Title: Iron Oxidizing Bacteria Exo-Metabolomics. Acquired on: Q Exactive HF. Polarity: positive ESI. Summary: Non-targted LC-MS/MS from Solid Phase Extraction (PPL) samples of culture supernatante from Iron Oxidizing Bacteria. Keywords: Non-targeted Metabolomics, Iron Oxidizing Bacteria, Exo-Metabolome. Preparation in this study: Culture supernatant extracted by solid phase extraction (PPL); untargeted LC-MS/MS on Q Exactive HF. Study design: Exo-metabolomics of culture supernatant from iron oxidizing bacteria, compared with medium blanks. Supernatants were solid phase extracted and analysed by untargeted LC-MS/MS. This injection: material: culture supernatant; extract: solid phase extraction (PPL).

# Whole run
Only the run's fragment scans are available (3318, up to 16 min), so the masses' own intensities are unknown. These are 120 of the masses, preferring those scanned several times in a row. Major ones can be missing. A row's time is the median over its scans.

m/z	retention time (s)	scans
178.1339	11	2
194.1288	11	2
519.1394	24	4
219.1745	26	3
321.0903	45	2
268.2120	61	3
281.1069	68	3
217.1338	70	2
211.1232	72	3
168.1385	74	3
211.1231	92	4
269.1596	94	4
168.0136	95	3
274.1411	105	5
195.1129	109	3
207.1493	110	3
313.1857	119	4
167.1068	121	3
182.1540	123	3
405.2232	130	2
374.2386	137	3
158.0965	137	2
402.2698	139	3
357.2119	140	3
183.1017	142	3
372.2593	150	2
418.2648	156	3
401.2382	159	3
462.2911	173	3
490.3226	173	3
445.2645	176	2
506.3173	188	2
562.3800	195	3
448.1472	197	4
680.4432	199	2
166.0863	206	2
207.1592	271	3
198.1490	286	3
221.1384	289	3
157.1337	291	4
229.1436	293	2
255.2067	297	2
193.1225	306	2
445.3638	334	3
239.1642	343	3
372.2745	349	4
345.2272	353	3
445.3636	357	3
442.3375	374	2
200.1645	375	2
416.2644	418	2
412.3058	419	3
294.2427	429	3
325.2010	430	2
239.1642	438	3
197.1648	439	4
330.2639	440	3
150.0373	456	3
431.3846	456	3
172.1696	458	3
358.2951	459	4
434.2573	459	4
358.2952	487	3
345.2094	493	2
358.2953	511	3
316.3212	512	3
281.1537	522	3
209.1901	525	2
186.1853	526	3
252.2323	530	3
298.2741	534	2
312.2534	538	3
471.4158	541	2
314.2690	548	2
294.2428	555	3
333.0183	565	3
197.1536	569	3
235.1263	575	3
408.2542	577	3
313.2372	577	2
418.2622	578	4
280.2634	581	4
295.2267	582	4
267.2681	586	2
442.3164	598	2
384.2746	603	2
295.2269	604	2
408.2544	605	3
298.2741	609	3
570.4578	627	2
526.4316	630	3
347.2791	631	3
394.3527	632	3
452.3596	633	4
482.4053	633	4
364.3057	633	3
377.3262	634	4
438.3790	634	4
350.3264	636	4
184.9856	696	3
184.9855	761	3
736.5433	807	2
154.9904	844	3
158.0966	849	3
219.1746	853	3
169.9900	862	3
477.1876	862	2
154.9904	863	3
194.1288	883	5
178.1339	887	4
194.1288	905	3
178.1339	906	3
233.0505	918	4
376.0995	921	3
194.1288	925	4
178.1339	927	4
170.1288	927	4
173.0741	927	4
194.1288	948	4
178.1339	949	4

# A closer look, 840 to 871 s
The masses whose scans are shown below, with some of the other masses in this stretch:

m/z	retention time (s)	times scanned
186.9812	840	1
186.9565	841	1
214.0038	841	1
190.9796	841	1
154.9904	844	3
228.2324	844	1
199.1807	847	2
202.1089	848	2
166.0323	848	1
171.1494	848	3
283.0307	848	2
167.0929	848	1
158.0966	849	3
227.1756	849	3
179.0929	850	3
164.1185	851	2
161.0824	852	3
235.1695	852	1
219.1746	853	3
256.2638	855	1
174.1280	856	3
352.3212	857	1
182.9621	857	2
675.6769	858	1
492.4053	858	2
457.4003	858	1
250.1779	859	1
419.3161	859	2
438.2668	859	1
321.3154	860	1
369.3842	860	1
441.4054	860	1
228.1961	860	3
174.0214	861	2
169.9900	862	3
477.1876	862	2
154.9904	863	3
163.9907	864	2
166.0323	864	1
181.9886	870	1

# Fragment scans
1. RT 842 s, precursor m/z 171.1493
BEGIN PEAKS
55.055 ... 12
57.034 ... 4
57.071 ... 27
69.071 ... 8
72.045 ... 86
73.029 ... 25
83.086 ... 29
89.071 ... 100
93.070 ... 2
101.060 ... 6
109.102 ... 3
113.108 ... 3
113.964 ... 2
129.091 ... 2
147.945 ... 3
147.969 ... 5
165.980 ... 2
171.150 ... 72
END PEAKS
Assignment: C9H19N2O+; most likely C9H18N2O as [M+H]+. No structure assigned. Confidence 0.94.
Annotated peaks:
- 171.150 precursor
- 89.071 C3H9N2O+ loss of C6H10
- 83.086 C6H11+ loss of C3H8N2O
- 72.045 C3H6NO+ loss of C6H13N
- 69.071 C5H9+
- 57.071 C4H9+
- 55.055 C4H7+
Structure candidates for C9H18N2O [M+H]+, most likely first:
- 0.35 3-Cyclohexyl-1,1-dimethylurea, CN(C)C(=O)NC1CCCCC1
- 0.65 something else

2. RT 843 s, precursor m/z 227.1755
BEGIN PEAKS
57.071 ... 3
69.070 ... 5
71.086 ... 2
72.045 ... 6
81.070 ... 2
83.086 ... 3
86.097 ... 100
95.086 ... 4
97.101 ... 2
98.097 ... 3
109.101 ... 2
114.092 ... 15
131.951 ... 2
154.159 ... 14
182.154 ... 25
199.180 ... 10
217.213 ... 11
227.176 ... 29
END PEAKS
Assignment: Ion formula C12H23N2O2+; adduct and structure open. Confidence 1.00. Class: Carboxylic acids and derivatives.
Annotated peaks:
- 227.176 precursor
- 199.180 C11H23N2O+ loss of CO
- 182.154 C11H20NO+ loss of CH3NO
- 154.159 C10H20N+ loss of C2H3NO2
- 114.092 C6H12NO+
- 86.097 C5H12N+
- 72.045 C3H6NO+
- 69.070 C5H9+

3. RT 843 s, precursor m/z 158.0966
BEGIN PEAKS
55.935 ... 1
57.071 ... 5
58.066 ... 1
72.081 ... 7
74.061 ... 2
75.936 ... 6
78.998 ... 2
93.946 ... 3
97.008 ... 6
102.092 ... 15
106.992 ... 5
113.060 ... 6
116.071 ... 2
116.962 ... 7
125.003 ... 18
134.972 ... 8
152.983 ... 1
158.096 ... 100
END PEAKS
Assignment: Best ion formula, uncertain: C11H12N+. This spectrum alone may not be enough to confirm it.

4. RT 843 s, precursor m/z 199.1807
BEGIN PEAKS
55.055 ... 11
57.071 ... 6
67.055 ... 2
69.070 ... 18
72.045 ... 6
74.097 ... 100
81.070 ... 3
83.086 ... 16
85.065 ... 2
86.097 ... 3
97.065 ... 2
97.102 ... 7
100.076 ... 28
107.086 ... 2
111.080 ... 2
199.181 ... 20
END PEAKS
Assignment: Ion formula C11H23N2O+; adduct and structure open. Confidence 1.00. Class: Organic carbonic acids and derivatives. Possibly formed in the source.
Annotated peaks:
- 199.181 precursor
- 100.076 C5H10NO+ loss of C6H13N
- 97.102 C7H13+
- 83.086 C6H11+
- 74.097 C4H12N+
- 72.045 C3H6NO+
- 69.070 C5H9+
- 57.071 C4H9+
- 55.055 C4H7+

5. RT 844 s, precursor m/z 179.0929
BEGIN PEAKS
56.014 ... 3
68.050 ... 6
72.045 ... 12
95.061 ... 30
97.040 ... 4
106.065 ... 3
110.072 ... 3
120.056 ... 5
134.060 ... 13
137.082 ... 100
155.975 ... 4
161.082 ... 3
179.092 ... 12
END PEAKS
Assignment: Ion formula C8H11N4O+; adduct and structure open. Confidence 1.00.
Annotated peaks:
- 179.092 precursor
- 137.082 C6H9N4+ loss of C2H2O
- 120.056 C6H6N3+ loss of C2H5NO
- 95.061 C5H7N2+ loss of C3H4N2O
- 72.045 C3H6NO+
- 68.050 C4H6N+

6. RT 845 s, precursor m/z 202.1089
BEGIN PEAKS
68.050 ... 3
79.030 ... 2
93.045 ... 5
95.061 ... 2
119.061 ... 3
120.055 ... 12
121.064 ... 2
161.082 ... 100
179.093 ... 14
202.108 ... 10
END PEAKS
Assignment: Ion formula C10H12N5+; adduct and structure open. Confidence 0.99.
Annotated peaks:
- 202.108 precursor
- 161.082 C8H9N4+ loss of C2H3N
- 120.055 C6H6N3+ loss of C4H6N2
- 93.045 C5H5N2+

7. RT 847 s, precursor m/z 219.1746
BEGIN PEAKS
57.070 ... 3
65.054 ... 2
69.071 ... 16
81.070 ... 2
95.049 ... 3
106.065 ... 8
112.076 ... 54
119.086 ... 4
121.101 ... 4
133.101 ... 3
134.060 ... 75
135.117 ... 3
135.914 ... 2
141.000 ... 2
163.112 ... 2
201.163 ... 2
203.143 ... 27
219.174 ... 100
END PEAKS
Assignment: Best ion formula, uncertain: C15H23O+.

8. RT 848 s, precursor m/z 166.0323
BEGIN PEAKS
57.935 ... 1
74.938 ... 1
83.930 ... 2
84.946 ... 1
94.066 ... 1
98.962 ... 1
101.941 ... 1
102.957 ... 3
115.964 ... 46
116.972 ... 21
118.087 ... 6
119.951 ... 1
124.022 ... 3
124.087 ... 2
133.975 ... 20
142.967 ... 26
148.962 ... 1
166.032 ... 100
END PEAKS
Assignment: Likely inorganic or metal-containing ion. Confidence 0.80.

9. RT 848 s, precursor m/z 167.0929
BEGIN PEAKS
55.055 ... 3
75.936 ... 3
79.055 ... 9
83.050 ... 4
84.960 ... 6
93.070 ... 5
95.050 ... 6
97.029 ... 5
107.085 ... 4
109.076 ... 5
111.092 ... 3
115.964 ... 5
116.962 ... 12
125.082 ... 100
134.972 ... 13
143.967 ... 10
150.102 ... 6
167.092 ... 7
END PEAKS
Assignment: Best ion formula, uncertain: C7H11N4O+. This spectrum alone may not be enough to confirm it. Confidence 0.79.
Annotated peaks:
- 167.092 precursor
- 125.082 C5H9N4+ loss of C2H2O
- 109.076 C6H9N2+ loss of CH2N2O
- 83.050 C5H7O+ loss of C2H4N4

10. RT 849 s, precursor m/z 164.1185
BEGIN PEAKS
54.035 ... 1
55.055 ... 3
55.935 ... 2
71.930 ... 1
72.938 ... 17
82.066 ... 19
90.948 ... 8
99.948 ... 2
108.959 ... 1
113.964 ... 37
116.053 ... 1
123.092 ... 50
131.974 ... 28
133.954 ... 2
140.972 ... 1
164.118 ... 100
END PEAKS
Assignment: Ion formula C9H14N3+; adduct and structure open. This scan alone may not settle the call.

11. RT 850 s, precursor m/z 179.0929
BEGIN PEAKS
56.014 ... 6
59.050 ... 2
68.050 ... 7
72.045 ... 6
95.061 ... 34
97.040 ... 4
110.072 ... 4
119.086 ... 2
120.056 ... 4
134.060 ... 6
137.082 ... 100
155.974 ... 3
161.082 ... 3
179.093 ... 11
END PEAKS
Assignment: Ion formula C8H11N4O+; adduct and structure open. Confidence 1.00.
Annotated peaks:
- 179.093 precursor
- 137.082 C6H9N4+ loss of C2H2O
- 120.056 C6H6N3+ loss of C2H5NO
- 110.072 C5H8N3+ loss of C3H3NO
- 97.040 C4H5N2O+ loss of C4H6N2
- 95.061 C5H7N2+ loss of C3H4N2O
- 72.045 C3H6NO+
- 68.050 C4H6N+
- 56.014 C2H2NO+

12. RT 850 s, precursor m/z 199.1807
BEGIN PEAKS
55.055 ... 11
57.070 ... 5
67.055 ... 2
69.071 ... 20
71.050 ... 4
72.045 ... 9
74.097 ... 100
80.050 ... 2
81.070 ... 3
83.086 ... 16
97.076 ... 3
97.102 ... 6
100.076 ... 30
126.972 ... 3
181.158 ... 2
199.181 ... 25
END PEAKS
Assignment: Ion formula C11H23N2O+; adduct and structure open. Confidence 1.00. Class: Organic carbonic acids and derivatives. Possibly formed in the source.
Annotated peaks:
- 199.181 precursor
- 100.076 C5H10NO+ loss of C6H13N
- 97.102 C7H13+
- 83.086 C6H11+
- 74.097 C4H12N+
- 72.045 C3H6NO+
- 69.071 C5H9+
- 57.070 C4H9+
- 55.055 C4H7+

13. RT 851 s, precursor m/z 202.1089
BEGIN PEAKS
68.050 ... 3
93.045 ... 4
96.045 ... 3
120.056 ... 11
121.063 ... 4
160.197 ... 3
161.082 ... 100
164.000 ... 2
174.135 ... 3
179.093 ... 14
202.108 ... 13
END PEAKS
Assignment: Ion formula C10H12N5+; adduct and structure open. Confidence 1.00.
Annotated peaks:
- 202.108 precursor
- 161.082 C8H9N4+ loss of C2H3N
- 120.056 C6H6N3+ loss of C4H6N2
- 93.045 C5H5N2+

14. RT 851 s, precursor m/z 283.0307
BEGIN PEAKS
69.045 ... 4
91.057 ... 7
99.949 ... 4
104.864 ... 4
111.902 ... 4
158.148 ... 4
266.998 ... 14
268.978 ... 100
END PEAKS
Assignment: Likely inorganic or metal-containing ion. Confidence 0.80.

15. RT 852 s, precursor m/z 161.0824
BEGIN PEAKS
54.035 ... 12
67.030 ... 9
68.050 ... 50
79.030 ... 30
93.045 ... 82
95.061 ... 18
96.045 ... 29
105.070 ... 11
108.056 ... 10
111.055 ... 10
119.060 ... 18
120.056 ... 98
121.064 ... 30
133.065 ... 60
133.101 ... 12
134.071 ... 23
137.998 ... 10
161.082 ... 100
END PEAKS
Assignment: Ion formula C8H9N4+; adduct and structure open. Confidence 1.00.
Annotated peaks:
- 161.082 precursor
- 134.071 C7H8N3+ loss of HCN
- 133.065 C7H7N3+•
- 121.064 C6H7N3+•
- 120.056 C6H6N3+ loss of C2H3N
- 119.060 C7H7N2+ loss of CH2N2
- 108.056 C5H6N3+ loss of C3H3N
- 95.061 C5H7N2+ loss of C3H2N2
- 93.045 C5H5N2+ loss of C3H4N2
- 79.030 C4H3N2+ loss of C4H6N2
- 68.050 C4H6N+ loss of C4H3N3
- 67.030 C3H3N2+ loss of C5H6N2
- 54.035 C3H4N+

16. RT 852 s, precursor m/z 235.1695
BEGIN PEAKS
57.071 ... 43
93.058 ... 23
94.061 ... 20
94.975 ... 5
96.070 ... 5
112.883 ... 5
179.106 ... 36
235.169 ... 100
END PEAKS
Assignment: Tentatively 3,5-Ditert-butyl-4-hydroxybenzaldehyde, CC(C)(C)c1cc(C=O)cc(C(C)(C)C)c1O (C15H22O2, [M+H]+). Confidence 0.56.
Annotated peaks:
- 235.169 precursor
- 179.106 C11H15O2+ loss of C4H8
- 57.071 C4H9+
Structure candidates for C15H22O2 [M+H]+, most likely first:
- 0.56 3,5-Ditert-butyl-4-hydroxybenzaldehyde, CC(C)(C)c1cc(C=O)cc(C(C)(C)C)c1O
- 0.08 3,5-Di-tert-butylsalicylaldehyde, CC(C)(C)c1cc(C=O)c(O)c(C(C)(C)C)c1
- 0.36 something else

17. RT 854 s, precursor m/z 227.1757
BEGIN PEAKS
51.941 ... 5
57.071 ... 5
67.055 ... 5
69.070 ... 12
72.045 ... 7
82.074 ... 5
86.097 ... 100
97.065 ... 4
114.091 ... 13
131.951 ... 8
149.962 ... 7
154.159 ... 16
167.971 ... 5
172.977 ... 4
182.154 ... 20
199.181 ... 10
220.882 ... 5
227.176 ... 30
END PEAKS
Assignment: [M+H]+ of C12H22N2O2; a weak lead is Cyclo(L-leucyl-leucyl), CC(C)CC1NC(=O)C(CC(C)C)NC1=O or something close to it. Confidence 0.52. Class: Carboxylic acids and derivatives.
Annotated peaks:
- 227.176 precursor
- 199.181 C11H23N2O+ loss of CO
- 182.154 C11H20NO+ loss of CH3NO
- 154.159 C10H20N+ loss of C2H3NO2
- 114.091 C6H12NO+
- 97.065 C6H9O+
- 86.097 C5H12N+
- 72.045 C3H6NO+
- 69.070 C5H9+
- 67.055 C5H7+
- 57.071 C4H9+
Structure candidates for C12H22N2O2 [M+H]+, most likely first:
- 0.30 Cyclo(L-leucyl-leucyl), CC(C)CC1NC(=O)C(CC(C)C)NC1=O
- 0.04 Cyclo-(Leu-Ile), CCC(C)C1N=C(O)C(CC(C)C)N=C1O
- 0.66 something else

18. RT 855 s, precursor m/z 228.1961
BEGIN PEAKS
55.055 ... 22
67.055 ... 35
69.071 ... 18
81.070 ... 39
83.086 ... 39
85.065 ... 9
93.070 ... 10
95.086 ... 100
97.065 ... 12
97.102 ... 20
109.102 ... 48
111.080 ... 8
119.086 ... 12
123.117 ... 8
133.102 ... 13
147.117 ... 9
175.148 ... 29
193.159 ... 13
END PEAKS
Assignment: Ion formula C13H26NO2+; adduct and structure open. Confidence 1.00. Class: Fatty Acyls.
Annotated peaks:
- 193.159 C13H21O+ loss of H2O + NH3
- 175.148 C13H19+ loss of 2 H2O + NH3
- 147.117 C11H15+
- 133.102 C10H13+
- 123.117 C9H15+
- 119.086 C9H11+
- 111.080 C7H11O+
- 109.102 C8H13+
- 97.102 C7H13+
- 97.065 C6H9O+
- 95.086 C7H11+
- 93.070 C7H9+
- 85.065 C5H9O+
- 83.086 C6H11+
- 81.070 C6H9+
- 69.071 C5H9+
- 67.055 C5H7+
- 55.055 C4H7+

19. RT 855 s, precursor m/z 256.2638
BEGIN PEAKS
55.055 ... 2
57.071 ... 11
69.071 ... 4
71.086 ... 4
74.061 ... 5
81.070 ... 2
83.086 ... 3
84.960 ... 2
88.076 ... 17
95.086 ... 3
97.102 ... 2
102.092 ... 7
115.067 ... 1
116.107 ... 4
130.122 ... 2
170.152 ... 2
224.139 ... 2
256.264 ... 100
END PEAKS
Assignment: [M+H]+ of C16H33NO; a weak lead is Palmitamide, CCCCCCCCCCCCCCCC(N)=O or something close to it. Confidence 0.62. Class: Fatty Acyls.
Annotated peaks:
- 256.264 precursor
- 130.122 C7H16NO+
- 116.107 C6H14NO+
- 102.092 C5H12NO+
- 97.102 C7H13+
- 95.086 C7H11+
- 88.076 C4H10NO+
- 83.086 C6H11+
- 81.070 C6H9+
- 74.061 C3H8NO+
- 71.086 C5H11+
- 69.071 C5H9+
- 57.071 C4H9+
- 55.055 C4H7+

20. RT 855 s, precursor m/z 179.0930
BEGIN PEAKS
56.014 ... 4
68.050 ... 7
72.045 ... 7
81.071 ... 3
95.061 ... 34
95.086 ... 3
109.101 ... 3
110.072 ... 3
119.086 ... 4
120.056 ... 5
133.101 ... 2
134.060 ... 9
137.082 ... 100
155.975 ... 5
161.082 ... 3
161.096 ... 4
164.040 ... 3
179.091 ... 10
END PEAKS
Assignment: Ion formula C8H11N4O+; adduct and structure open. Confidence 1.00.
Annotated peaks:
- 179.091 precursor
- 137.082 C6H9N4+ loss of C2H2O
- 120.056 C6H6N3+ loss of C2H5NO
- 95.061 C5H7N2+ loss of C3H4N2O
- 72.045 C3H6NO+
- 68.050 C4H6N+

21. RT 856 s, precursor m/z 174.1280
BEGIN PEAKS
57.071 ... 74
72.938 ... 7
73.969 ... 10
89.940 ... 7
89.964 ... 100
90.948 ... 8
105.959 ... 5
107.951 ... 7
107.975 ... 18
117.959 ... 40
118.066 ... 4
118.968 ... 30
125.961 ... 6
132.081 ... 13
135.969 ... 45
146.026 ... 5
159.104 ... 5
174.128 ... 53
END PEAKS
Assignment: C12H16N+; most likely C12H15N as [M+H]+. No structure assigned. Some main peaks are unassigned, so the spectrum may be mixed.

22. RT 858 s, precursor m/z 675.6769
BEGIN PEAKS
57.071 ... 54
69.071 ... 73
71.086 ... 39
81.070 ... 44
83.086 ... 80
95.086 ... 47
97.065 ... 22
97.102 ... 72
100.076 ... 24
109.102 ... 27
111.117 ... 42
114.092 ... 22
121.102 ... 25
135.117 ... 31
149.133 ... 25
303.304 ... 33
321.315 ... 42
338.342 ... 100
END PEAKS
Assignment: Ion formula C44H87N2O2+; adduct and structure open. Confidence 0.99. Class: Fatty Acyls.
Annotated peaks:
- 149.133 C11H17+
- 135.117 C10H15+
- 121.102 C9H13+
- 114.092 C6H12NO+
- 111.117 C8H15+
- 109.102 C8H13+
- 100.076 C5H10NO+
- 97.102 C7H13+
- 97.065 C6H9O+
- 95.086 C7H11+
- 83.086 C6H11+
- 81.070 C6H9+
- 71.086 C5H11+
- 69.071 C5H9+
- 57.071 C4H9+

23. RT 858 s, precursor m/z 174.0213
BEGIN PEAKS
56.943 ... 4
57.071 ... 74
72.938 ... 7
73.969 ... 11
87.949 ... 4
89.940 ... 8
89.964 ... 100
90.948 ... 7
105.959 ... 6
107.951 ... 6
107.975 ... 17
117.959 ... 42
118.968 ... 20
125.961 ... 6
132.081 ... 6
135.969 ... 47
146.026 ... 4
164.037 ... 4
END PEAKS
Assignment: Likely inorganic or metal-containing ion. Confidence 0.80.

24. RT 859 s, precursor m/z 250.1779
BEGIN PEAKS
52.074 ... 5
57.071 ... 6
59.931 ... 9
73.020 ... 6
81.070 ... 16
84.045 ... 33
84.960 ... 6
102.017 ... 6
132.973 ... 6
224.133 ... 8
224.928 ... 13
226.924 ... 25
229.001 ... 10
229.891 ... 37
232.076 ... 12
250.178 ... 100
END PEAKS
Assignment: Ion formula C13H25NNaO2+; adduct and structure open. This ion alone may not settle the call.

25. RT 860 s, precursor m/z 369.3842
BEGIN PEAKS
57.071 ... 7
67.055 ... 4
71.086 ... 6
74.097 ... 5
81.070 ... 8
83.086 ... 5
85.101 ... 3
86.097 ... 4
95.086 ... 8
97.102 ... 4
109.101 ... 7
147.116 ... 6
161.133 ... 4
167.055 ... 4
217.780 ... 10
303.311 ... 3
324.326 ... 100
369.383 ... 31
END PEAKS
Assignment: Ion formula C23H49N2O+; adduct and structure open.

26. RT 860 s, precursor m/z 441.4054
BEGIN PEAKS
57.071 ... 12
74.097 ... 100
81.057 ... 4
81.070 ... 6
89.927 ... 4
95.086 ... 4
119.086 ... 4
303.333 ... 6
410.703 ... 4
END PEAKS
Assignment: Ranked ion formulas (unconfirmed): C26H53N2O3+, score 0.72. If right, neutral C26H52N2O3, [M+H]+. Assuming C26H53N2O3+: fragment formulas: 95.086 C7H11+, 81.070 C6H9+, 74.097 C4H12N+, 57.071 C4H9+.

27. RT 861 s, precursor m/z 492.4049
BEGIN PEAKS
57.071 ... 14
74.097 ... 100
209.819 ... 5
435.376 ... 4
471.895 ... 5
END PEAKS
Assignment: Best ion formula, uncertain: C30H54NO4+. Confidence 0.56.
Annotated peaks:
- 57.071 C4H9+

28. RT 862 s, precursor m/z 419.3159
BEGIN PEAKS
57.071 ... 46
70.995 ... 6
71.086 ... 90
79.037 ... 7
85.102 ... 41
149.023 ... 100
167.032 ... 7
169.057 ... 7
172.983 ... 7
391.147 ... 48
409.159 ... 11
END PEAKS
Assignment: C26H43O4+; most likely C26H42O4 as [M+H]+. No structure assigned. Confidence 0.95. Class: Benzene and substituted derivatives.
Annotated peaks:
- 149.023 C8H5O3+
- 85.102 C6H13+
- 71.086 C5H11+
- 57.071 C4H9+

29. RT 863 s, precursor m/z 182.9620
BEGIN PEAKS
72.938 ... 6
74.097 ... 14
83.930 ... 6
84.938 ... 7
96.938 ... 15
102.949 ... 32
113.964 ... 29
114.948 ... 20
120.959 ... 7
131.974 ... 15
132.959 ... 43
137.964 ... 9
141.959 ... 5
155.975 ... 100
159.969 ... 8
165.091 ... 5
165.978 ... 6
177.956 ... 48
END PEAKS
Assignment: Likely inorganic or metal-containing ion. Confidence 0.80.

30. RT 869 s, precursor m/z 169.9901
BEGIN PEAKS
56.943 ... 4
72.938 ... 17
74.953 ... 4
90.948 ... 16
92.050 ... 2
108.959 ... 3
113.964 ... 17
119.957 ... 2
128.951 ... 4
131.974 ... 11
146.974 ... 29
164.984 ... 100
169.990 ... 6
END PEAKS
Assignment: Likely inorganic or metal-containing ion. Confidence 0.80.

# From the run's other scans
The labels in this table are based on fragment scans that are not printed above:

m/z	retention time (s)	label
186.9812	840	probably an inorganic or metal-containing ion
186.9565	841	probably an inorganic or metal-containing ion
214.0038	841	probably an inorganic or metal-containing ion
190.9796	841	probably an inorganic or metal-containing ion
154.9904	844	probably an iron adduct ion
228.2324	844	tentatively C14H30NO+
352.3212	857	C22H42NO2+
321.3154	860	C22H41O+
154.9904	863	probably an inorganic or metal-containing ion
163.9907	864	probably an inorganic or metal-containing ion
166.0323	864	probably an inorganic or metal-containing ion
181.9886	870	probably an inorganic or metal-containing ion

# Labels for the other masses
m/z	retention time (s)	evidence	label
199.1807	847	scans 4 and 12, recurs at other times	C11H23N2O+ (perhaps background, or a peak's tail)
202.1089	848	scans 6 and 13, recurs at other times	C10H12N5+ (perhaps background, or a peak's tail)
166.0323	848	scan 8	probably an inorganic or metal-containing ion
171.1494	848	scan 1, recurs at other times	probably C9H18N2O [M+H]+ (perhaps background, or a peak's tail)
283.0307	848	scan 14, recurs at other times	probably an inorganic or metal-containing ion (perhaps background, or a peak's tail)
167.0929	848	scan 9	tentatively C7H11N4O+
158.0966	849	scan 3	tentatively C11H12N+
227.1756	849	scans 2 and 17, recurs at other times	tentatively Cyclo(L-leucyl-leucyl) or an isomer, C12H22N2O2 [M+H]+ (perhaps background, or a peak's tail)
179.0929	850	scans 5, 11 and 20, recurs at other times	C8H11N4O+ (perhaps background, or a peak's tail)
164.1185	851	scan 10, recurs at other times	probably C9H14N3+ (perhaps background, or a peak's tail)
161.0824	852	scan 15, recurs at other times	C8H9N4+ (perhaps background, or a peak's tail)
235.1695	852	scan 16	tentatively 3,5-Ditert-butyl-4-hydroxybenzaldehyde, C15H22O2 [M+H]+, usually a lab contaminant
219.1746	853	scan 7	tentatively C15H23O+
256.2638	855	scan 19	tentatively Palmitamide or an isomer, C16H33NO [M+H]+, usually a lab contaminant
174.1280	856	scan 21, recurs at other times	probably C12H15N [M+H]+ (the spectrum may be mixed) (perhaps background, or a peak's tail)
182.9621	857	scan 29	probably an inorganic or metal-containing ion
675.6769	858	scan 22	C44H87N2O2+
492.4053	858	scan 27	tentatively C30H54NO4+
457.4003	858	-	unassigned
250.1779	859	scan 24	probably C13H25NNaO2+
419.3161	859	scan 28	probably C26H42O4 [M+H]+
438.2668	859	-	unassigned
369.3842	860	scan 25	probably C23H49N2O+
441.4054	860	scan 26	unassigned
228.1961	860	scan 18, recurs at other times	C13H26NO2+ (perhaps background, or a peak's tail)
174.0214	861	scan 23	probably an inorganic or metal-containing ion
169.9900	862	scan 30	probably an inorganic or metal-containing ion
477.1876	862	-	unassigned